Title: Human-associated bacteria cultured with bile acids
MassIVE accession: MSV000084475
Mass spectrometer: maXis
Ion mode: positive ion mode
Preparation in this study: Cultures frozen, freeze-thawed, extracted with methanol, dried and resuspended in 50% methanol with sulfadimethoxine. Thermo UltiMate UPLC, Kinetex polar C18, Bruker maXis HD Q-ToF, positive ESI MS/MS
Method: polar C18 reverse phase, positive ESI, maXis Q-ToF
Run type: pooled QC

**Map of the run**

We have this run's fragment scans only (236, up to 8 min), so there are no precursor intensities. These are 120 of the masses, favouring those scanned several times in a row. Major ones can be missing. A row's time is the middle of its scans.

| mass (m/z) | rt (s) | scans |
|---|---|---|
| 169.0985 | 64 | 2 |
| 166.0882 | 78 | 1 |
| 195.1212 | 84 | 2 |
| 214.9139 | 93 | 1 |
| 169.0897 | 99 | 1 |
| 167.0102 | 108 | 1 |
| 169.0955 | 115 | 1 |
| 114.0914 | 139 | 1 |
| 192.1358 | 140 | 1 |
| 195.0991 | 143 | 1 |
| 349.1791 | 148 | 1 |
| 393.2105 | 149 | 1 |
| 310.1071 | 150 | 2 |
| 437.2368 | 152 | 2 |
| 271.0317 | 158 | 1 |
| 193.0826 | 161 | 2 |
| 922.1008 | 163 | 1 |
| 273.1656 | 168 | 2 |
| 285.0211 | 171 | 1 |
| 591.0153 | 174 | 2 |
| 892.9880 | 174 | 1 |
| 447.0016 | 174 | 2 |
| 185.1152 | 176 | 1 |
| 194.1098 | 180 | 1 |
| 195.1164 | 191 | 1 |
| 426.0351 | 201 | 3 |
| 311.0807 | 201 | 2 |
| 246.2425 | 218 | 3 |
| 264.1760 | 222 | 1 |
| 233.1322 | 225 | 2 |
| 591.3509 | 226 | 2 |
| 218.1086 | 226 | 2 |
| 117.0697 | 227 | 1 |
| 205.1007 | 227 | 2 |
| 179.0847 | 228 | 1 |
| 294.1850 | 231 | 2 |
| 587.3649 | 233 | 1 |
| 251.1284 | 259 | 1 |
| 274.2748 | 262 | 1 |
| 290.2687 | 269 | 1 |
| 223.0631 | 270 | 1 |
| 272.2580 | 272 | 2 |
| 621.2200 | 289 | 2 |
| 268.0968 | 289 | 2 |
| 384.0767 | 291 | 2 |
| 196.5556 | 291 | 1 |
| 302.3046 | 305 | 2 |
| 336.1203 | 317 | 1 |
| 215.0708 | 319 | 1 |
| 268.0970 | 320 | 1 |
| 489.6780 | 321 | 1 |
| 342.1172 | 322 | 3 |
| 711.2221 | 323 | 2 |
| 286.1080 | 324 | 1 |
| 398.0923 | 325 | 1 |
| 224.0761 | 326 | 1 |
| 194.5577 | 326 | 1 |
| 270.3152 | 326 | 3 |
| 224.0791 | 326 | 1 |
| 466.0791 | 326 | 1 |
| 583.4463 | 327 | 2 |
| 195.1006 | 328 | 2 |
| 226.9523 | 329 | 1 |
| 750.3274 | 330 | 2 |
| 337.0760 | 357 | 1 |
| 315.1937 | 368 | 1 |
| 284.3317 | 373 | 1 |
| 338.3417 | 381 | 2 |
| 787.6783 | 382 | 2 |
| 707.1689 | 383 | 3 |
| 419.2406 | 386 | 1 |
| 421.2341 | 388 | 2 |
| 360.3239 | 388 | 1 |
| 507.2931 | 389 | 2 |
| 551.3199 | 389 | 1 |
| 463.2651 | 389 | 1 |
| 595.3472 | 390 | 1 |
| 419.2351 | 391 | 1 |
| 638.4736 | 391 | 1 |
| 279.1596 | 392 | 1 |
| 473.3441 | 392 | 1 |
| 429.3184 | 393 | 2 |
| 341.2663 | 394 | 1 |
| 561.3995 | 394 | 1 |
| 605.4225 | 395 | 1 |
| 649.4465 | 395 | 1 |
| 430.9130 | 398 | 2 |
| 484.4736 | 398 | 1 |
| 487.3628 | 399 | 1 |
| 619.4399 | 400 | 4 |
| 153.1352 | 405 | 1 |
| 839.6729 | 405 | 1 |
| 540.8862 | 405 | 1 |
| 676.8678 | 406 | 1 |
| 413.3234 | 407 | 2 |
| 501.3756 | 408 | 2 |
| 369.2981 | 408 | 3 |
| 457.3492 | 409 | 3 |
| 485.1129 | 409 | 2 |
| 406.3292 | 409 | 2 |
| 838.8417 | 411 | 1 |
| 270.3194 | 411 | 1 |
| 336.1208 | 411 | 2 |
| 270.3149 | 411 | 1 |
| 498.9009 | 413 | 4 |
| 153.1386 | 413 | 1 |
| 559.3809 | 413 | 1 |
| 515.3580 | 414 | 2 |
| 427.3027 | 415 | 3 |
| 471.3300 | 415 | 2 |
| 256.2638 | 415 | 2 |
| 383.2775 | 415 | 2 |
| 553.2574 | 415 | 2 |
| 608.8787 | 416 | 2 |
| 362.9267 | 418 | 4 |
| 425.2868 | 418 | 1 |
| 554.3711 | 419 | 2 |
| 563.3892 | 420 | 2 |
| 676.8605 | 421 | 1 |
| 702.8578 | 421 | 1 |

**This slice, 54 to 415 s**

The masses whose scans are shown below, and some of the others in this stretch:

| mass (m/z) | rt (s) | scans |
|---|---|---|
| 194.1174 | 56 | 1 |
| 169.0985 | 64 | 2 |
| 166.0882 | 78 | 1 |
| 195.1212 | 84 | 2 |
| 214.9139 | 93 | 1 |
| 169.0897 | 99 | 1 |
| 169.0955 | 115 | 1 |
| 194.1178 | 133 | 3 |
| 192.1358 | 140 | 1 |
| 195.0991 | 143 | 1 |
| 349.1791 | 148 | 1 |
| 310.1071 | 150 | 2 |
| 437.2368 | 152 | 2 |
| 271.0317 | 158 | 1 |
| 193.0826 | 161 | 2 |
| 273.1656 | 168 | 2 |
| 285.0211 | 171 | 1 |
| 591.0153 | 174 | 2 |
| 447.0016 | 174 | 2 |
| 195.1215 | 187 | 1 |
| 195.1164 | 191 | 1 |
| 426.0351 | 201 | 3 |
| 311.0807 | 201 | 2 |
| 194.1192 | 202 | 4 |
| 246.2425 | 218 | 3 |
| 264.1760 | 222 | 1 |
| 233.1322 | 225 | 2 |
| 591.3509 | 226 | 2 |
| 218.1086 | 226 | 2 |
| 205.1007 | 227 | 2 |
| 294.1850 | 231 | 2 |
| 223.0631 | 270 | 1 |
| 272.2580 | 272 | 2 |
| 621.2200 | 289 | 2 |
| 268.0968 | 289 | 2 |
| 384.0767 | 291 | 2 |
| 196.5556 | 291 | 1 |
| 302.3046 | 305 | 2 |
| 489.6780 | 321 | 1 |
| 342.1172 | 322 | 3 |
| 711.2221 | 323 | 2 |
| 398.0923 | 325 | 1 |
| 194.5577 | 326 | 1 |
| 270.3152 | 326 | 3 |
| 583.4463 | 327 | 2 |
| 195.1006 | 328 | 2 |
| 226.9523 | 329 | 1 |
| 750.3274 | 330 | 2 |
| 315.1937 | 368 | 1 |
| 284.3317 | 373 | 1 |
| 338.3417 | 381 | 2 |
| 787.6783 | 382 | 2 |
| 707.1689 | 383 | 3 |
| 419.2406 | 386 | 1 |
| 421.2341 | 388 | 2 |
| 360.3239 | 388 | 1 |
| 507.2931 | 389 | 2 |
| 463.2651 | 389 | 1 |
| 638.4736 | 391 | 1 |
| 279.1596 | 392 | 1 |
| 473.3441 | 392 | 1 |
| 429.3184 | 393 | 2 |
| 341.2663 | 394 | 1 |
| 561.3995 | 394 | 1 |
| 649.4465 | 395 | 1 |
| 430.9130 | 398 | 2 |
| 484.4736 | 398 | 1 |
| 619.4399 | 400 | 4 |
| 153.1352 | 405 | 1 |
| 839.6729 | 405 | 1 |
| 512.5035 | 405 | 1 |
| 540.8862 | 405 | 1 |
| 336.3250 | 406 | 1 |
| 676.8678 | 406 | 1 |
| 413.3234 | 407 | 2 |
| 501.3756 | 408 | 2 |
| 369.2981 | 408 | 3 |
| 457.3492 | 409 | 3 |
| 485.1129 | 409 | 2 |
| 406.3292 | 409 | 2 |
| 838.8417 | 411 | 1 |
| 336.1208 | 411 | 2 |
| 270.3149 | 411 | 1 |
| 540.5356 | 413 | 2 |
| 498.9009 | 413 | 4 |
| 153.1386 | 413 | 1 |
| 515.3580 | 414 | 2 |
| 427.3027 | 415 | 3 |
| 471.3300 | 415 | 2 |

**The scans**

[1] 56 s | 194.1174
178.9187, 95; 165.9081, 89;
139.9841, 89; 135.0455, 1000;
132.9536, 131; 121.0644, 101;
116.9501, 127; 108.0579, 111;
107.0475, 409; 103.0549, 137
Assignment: The ion is C11H16NO2+.

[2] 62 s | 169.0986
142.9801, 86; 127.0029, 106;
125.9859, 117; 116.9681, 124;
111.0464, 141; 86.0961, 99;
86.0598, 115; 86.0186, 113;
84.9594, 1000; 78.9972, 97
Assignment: Fragments with one fitting formula: 86.0961 C5H12N+, 86.0598 C4H8NO+.

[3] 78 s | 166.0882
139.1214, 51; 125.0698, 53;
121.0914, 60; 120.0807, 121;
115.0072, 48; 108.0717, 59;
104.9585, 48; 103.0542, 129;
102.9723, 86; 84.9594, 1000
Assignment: Not annotated.

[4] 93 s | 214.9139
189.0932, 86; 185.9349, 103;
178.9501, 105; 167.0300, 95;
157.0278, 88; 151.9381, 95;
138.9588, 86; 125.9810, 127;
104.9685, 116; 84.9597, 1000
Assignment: Likely inorganic or metal-containing ion.

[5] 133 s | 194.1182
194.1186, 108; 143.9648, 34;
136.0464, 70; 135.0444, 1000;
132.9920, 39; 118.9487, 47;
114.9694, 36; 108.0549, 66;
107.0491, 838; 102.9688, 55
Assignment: The ion is C11H16NO2+. This scan alone may not settle the call.
Assigned peaks:
194.1186 precursor
135.0444 C8H7O2+ (loss of C3H9N)
107.0491 C7H7O+ (loss of C4H9NO)

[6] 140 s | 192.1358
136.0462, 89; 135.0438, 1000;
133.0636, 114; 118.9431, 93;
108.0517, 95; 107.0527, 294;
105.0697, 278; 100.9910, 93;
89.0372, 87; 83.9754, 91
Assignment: No confident match or formula.

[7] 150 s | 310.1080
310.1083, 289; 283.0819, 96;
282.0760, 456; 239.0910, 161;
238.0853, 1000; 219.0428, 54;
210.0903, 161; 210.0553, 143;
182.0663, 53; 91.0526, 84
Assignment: C18H16NO4+; most likely C18H15NO4 as [M+H]+. No structure assigned.
Candidates for C18H15NO4 [M+H]+, with the chance of each:
ethyl 4-(1,3-dioxo-4H-isoquinolin-2-yl)benzoate, CCOC(=O)c1ccc(N2C(=O)Cc3ccccc3C2=O)cc1 (0.16)
something else (0.84)
Assigned peaks:
310.1083 precursor
282.0760 C16H12NO4+ (loss of C2H4)
238.0853 C15H12NO2+ (loss of C3H4O2)
210.0903 C14H12NO+ (loss of C4H4O3)
210.0553 C13H8NO2+ (loss of C5H8O2)

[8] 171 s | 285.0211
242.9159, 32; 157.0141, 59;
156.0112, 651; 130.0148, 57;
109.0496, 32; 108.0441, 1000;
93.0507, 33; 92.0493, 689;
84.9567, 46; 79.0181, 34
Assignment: Likely Sulfachloropyridazine, Nc1ccc(S(=O)(=O)Nc2ccc(Cl)nn2)cc1 (C10H9ClN4O2S, [M+H]+).
Candidates for C10H9ClN4O2S [M+H]+, with the chance of each:
Sulfachloropyridazine, Nc1ccc(S(=O)(=O)Nc2ccc(Cl)nn2)cc1 (0.87)
Sulfaclozine, Nc1ccc(S(=O)(=O)Nc2cncc(Cl)n2)cc1 (0.05)
something else (0.08)
Assigned peaks:
156.0112 C6H6NO2S+ from *S(=O)(=O)c1ccc(N)cc1
108.0441 C6H6NO+ (loss of C4H4ClN3OS)
92.0493 C6H6N+ from *c1ccc(N)cc1

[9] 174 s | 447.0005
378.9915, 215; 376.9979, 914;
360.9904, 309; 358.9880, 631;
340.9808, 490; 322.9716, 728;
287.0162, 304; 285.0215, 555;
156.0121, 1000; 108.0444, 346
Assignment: Likely metal adduct ion.

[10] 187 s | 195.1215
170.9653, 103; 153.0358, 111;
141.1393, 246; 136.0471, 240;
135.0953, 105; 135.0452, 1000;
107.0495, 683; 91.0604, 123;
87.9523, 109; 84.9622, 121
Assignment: Tentative composition C11H16NO2+. The selected precursor is its M+1 isotope peak.

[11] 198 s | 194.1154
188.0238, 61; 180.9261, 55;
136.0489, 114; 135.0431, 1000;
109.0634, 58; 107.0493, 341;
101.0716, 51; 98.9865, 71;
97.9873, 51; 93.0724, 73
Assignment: Fragments with one fitting formula: 101.0716 C4H9N2O+.

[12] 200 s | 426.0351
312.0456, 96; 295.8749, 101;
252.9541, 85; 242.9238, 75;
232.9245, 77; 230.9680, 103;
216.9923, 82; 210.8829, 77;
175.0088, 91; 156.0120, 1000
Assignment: Likely inorganic or metal-containing ion.

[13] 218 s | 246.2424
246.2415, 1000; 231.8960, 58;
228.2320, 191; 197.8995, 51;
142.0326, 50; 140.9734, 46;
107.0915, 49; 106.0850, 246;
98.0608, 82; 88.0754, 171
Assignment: Tentative composition C14H32NO2+.

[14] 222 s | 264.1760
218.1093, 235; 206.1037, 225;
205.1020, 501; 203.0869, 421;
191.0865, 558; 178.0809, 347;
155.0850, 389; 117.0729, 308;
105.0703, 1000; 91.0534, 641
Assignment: Tentative composition C19H22N+.
Assigned peaks:
218.1093 C17H14+•
205.1020 C16H13+ (loss of C3H9N)
191.0865 C15H11+ (loss of C4H11N)
155.0850 C12H11+ (loss of C7H11N)
105.0703 C8H9+ (loss of C11H13N)
91.0534 C7H7+ (loss of C12H15N)

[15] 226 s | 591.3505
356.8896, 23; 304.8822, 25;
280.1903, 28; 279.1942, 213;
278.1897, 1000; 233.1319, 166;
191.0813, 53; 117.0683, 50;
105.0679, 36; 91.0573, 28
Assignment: Candidate ion formulas, none certain: C29H55N2O6S2+ 0.08.

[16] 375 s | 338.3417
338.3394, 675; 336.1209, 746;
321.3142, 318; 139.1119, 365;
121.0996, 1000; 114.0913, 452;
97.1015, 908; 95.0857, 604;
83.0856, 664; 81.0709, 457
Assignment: The ion is C22H44NO+.
Assigned peaks:
338.3394 precursor
321.3142 C22H41O+ (loss of NH3)
139.1119 C9H15O+ (loss of C13H29N)
114.0913 C6H12NO+
97.1015 C7H13+
95.0857 C7H11+
83.0856 C6H11+
81.0709 C6H9+

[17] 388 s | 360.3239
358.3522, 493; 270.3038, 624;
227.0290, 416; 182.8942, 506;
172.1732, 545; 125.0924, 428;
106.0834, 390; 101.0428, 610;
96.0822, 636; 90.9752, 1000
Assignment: The ion is C22H43NNaO+. Another ion of the same compound would help confirm this. Some main peaks are unassigned, so the spectrum may be mixed.

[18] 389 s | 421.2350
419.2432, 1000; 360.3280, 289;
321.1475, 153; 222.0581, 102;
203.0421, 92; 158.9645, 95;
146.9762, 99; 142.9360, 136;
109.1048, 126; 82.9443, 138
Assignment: Tentative composition C18H39NaO7P+. This scan alone may not settle the call. Some main peaks are unassigned, so the spectrum may be mixed.

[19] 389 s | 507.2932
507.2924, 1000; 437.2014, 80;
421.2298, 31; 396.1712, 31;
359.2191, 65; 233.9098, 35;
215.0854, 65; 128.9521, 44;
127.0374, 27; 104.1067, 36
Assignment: Tentative composition C26H44NaO8+.

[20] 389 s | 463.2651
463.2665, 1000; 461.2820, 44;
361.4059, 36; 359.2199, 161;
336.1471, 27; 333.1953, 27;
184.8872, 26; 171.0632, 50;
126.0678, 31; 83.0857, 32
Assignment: Tentative composition C24H40NaO7+. This scan alone may not settle the call.
Assigned peaks:
463.2665 precursor
171.0632 C6H12NaO4+
83.0857 C6H11+

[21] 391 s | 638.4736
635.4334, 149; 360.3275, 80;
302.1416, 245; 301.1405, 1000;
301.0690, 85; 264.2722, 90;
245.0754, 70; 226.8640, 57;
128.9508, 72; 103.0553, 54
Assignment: Tentative composition C33H69NO8P+. This scan alone may not settle the call.
Assigned peaks:
301.1405 C11H26O7P+

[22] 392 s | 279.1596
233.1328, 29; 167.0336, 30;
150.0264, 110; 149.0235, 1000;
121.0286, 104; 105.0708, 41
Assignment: C16H23O4+; most likely C16H22O4 as [M+H]+. No structure assigned.
Candidates for C16H22O4 [M+H]+, with the chance of each:
Octyl hydrogen phthalate, CCCCCCCCOC(=O)c1ccccc1C(=O)O (0.19)
Diisobutyl phthalate, CC(C)COC(=O)c1ccccc1C(=O)OCC(C)C (0.09)
Dibutyl phthalate, CCCCOC(=O)c1ccccc1C(=O)OCCCC (0.06)
something else (0.66)
Assigned peaks:
149.0235 C8H5O3+ (loss of C8H18O)
121.0286 C7H5O2+ (loss of C9H18O2)
105.0708 C8H9+ (loss of C8H14O4)

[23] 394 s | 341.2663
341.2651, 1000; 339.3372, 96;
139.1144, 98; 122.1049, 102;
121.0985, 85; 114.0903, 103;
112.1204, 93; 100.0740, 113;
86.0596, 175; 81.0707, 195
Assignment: Fragments with one fitting formula: 86.0596 C4H8NO+, 81.0707 C6H9+.

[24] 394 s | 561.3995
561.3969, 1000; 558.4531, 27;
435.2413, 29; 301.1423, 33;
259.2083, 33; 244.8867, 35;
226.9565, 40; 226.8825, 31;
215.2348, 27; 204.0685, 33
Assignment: Tentative composition C28H58NaO9+. This scan alone may not settle the call.

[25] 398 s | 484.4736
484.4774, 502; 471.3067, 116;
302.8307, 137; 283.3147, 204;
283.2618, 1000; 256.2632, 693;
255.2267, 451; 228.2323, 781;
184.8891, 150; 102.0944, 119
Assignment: Candidate ion formulas, none certain: C30H62NO3+ 0.34.

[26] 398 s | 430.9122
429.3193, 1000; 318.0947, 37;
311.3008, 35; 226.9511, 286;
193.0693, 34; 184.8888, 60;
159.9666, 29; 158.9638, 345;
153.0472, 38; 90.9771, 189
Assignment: Likely salt cluster ion.

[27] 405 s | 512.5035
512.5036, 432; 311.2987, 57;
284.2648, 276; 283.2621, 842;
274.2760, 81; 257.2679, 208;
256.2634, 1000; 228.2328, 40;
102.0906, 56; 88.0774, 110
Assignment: The ion is C32H66NO3+. This scan alone may not settle the call.
Assigned peaks:
512.5036 precursor
283.2621 C18H35O2+
256.2634 C16H34NO+
228.2328 C14H30NO+
102.0906 C5H12NO+

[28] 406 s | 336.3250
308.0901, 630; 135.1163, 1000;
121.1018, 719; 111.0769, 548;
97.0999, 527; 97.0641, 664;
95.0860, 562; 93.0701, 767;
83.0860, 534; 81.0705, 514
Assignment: The ion is C22H42NO+. This scan alone may not settle the call.

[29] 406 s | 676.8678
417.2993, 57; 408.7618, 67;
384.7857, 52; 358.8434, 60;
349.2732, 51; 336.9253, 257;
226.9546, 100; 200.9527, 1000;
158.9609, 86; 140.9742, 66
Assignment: Likely inorganic or metal-containing ion.

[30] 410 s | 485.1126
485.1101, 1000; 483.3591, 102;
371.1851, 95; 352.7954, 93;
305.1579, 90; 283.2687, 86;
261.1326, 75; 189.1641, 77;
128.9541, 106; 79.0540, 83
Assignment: Tentative composition C23H21F3N2NaO3S+. Another ion of the same compound would help confirm this.

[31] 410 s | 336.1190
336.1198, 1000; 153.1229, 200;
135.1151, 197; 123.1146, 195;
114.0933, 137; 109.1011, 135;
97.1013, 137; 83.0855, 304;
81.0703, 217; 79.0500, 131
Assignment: Fragments with one fitting formula: 109.1011 C8H13+, 97.1013 C7H13+, 83.0855 C6H11+, 81.0703 C6H9+.

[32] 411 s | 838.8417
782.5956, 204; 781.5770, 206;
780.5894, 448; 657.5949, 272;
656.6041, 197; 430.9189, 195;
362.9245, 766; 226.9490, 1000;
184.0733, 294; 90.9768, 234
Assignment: Likely salt cluster ion. This scan alone may not settle the call.

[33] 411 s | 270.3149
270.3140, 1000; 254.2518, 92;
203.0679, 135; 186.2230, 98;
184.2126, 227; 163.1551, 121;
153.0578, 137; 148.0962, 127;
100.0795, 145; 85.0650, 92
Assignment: The ion is C18H40N+. This scan alone may not settle the call.

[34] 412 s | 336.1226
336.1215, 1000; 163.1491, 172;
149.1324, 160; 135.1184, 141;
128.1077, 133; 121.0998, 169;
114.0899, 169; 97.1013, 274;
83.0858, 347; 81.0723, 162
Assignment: Fragments with one fitting formula: 149.1324 C11H17+, 128.1077 C7H14NO+, 97.1013 C7H13+, 83.0858 C6H11+.

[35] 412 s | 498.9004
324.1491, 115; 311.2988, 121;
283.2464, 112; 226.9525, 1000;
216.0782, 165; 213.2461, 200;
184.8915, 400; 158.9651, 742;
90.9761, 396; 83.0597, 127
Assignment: Likely salt cluster ion. This scan alone may not settle the call.

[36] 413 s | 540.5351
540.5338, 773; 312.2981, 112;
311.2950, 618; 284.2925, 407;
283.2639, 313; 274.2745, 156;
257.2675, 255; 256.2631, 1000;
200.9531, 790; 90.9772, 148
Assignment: Tentative composition C34H70NO3+. This scan alone may not settle the call.
Assigned peaks:
540.5338 precursor
311.2950 C20H39O2+
283.2639 C18H35O2+
274.2745 C16H36NO2+
256.2631 C16H34NO+

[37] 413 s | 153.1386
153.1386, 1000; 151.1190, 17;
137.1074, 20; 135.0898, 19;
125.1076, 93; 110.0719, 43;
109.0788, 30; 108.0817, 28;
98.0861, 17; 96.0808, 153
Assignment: The ion is C9H17N2+. This scan alone may not settle the call.
Assigned peaks:
153.1386 precursor
137.1074 C8H13N2+ (loss of CH4)
125.1076 C7H13N2+ (loss of C2H4)
108.0817 C7H10N+ (loss of C2H7N)
96.0808 C6H10N+ (loss of C3H7N)

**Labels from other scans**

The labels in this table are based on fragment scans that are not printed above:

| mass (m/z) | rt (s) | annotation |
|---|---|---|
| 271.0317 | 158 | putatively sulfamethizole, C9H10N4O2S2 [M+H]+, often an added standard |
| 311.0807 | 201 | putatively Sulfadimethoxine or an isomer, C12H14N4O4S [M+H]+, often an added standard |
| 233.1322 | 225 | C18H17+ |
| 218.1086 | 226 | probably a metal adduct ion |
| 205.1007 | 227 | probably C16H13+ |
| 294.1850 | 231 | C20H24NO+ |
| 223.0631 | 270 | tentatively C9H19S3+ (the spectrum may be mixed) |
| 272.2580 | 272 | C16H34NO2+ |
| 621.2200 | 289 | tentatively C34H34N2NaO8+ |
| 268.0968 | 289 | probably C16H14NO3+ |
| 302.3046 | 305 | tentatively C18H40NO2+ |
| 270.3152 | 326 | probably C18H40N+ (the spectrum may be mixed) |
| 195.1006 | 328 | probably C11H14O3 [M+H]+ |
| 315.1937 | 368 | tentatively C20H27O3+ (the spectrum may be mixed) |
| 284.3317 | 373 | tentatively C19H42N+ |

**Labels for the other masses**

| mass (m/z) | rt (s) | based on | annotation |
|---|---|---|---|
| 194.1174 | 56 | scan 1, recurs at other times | probably C11H16NO2+ (perhaps background, or a peak's tail) |
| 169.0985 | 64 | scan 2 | unknown |
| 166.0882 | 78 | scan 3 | unknown |
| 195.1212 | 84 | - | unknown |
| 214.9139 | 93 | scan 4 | probably an inorganic or metal-containing ion |
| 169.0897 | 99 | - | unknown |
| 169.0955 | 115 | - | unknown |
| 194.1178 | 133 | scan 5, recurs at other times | probably C11H16NO2+ (perhaps background, or a peak's tail) |
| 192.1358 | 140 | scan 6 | unknown |
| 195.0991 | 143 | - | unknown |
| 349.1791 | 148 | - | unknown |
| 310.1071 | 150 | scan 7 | probably C18H15NO4 [M+H]+ |
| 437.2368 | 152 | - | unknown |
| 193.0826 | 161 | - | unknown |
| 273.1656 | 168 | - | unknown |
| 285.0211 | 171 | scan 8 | likely Sulfachloropyridazine, C10H9ClN4O2S [M+H]+, often an added standard |
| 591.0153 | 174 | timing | probably [2M+Na]+ of the molecule that gives 285.0211 (likely Sulfachloropyridazine), often an added standard |
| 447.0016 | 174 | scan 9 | probably a metal adduct ion |
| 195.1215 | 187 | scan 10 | perhaps an isotope peak of C11H16NO2+ |
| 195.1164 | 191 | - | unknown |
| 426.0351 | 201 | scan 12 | probably an inorganic or metal-containing ion |
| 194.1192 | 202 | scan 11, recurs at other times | unknown (perhaps background, or a peak's tail) |
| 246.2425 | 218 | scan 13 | tentatively C14H32NO2+ |
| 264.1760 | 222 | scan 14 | tentatively C19H22N+ |
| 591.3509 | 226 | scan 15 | unknown |
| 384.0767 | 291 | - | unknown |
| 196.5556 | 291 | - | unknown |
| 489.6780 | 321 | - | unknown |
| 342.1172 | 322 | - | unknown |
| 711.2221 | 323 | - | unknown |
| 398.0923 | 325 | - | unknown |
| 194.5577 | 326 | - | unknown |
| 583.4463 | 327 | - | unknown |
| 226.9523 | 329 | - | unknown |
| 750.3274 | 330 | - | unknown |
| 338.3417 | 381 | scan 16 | C22H44NO+ |
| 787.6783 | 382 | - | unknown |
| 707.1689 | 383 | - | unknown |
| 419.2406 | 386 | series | probably an ethoxylated polymer, one of a series with steps of C2H4O |
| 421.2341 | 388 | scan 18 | tentatively C18H39NaO7P+ (the spectrum may be mixed) |
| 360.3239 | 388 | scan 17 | probably C22H43NNaO+ (the spectrum may be mixed) |
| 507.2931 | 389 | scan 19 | tentatively C26H44NaO8+, in a PEG-type series, so probably a contaminant |
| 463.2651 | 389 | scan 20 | tentatively C24H40NaO7+, in a PEG-type series, so probably a contaminant |
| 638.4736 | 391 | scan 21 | tentatively C33H69NO8P+ |
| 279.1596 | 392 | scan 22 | probably C16H22O4 [M+H]+ |
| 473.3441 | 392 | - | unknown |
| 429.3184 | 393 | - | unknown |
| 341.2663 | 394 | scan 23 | unknown |
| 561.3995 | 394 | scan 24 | tentatively C28H58NaO9+ |
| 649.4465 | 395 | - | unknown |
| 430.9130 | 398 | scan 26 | probably a salt cluster ion |
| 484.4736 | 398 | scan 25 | unknown |
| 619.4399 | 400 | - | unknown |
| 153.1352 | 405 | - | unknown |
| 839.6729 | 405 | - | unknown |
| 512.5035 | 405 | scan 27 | probably C32H66NO3+ |
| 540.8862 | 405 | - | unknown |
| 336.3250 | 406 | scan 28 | probably C22H42NO+ |
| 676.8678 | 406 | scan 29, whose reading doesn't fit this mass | unknown |
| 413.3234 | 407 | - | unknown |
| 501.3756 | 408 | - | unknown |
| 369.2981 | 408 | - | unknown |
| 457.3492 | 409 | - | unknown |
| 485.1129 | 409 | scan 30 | tentatively C23H21F3N2NaO3S+ |
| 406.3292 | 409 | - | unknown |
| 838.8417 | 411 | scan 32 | probably a salt cluster ion |
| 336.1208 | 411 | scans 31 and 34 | unknown |
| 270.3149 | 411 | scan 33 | probably C18H40N+ |
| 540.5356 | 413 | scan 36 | tentatively C34H70NO3+ |
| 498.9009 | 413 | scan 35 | probably a salt cluster ion |
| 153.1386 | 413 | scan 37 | probably C9H17N2+ |
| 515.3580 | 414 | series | probably an ethoxylated polymer, one of a series with steps of C2H4O |
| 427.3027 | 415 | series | probably an ethoxylated polymer, one of a series with steps of C2H4O |
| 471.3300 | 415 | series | probably an ethoxylated polymer, one of a series with steps of C2H4O |

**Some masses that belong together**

- At 171 s, 2 masses probably come from one molecule, likely Sulfachloropyridazine (C10H9ClN4O2S), often an added standard: 285.0211 [M+H]+ and 591.0153 [2M+Na]+.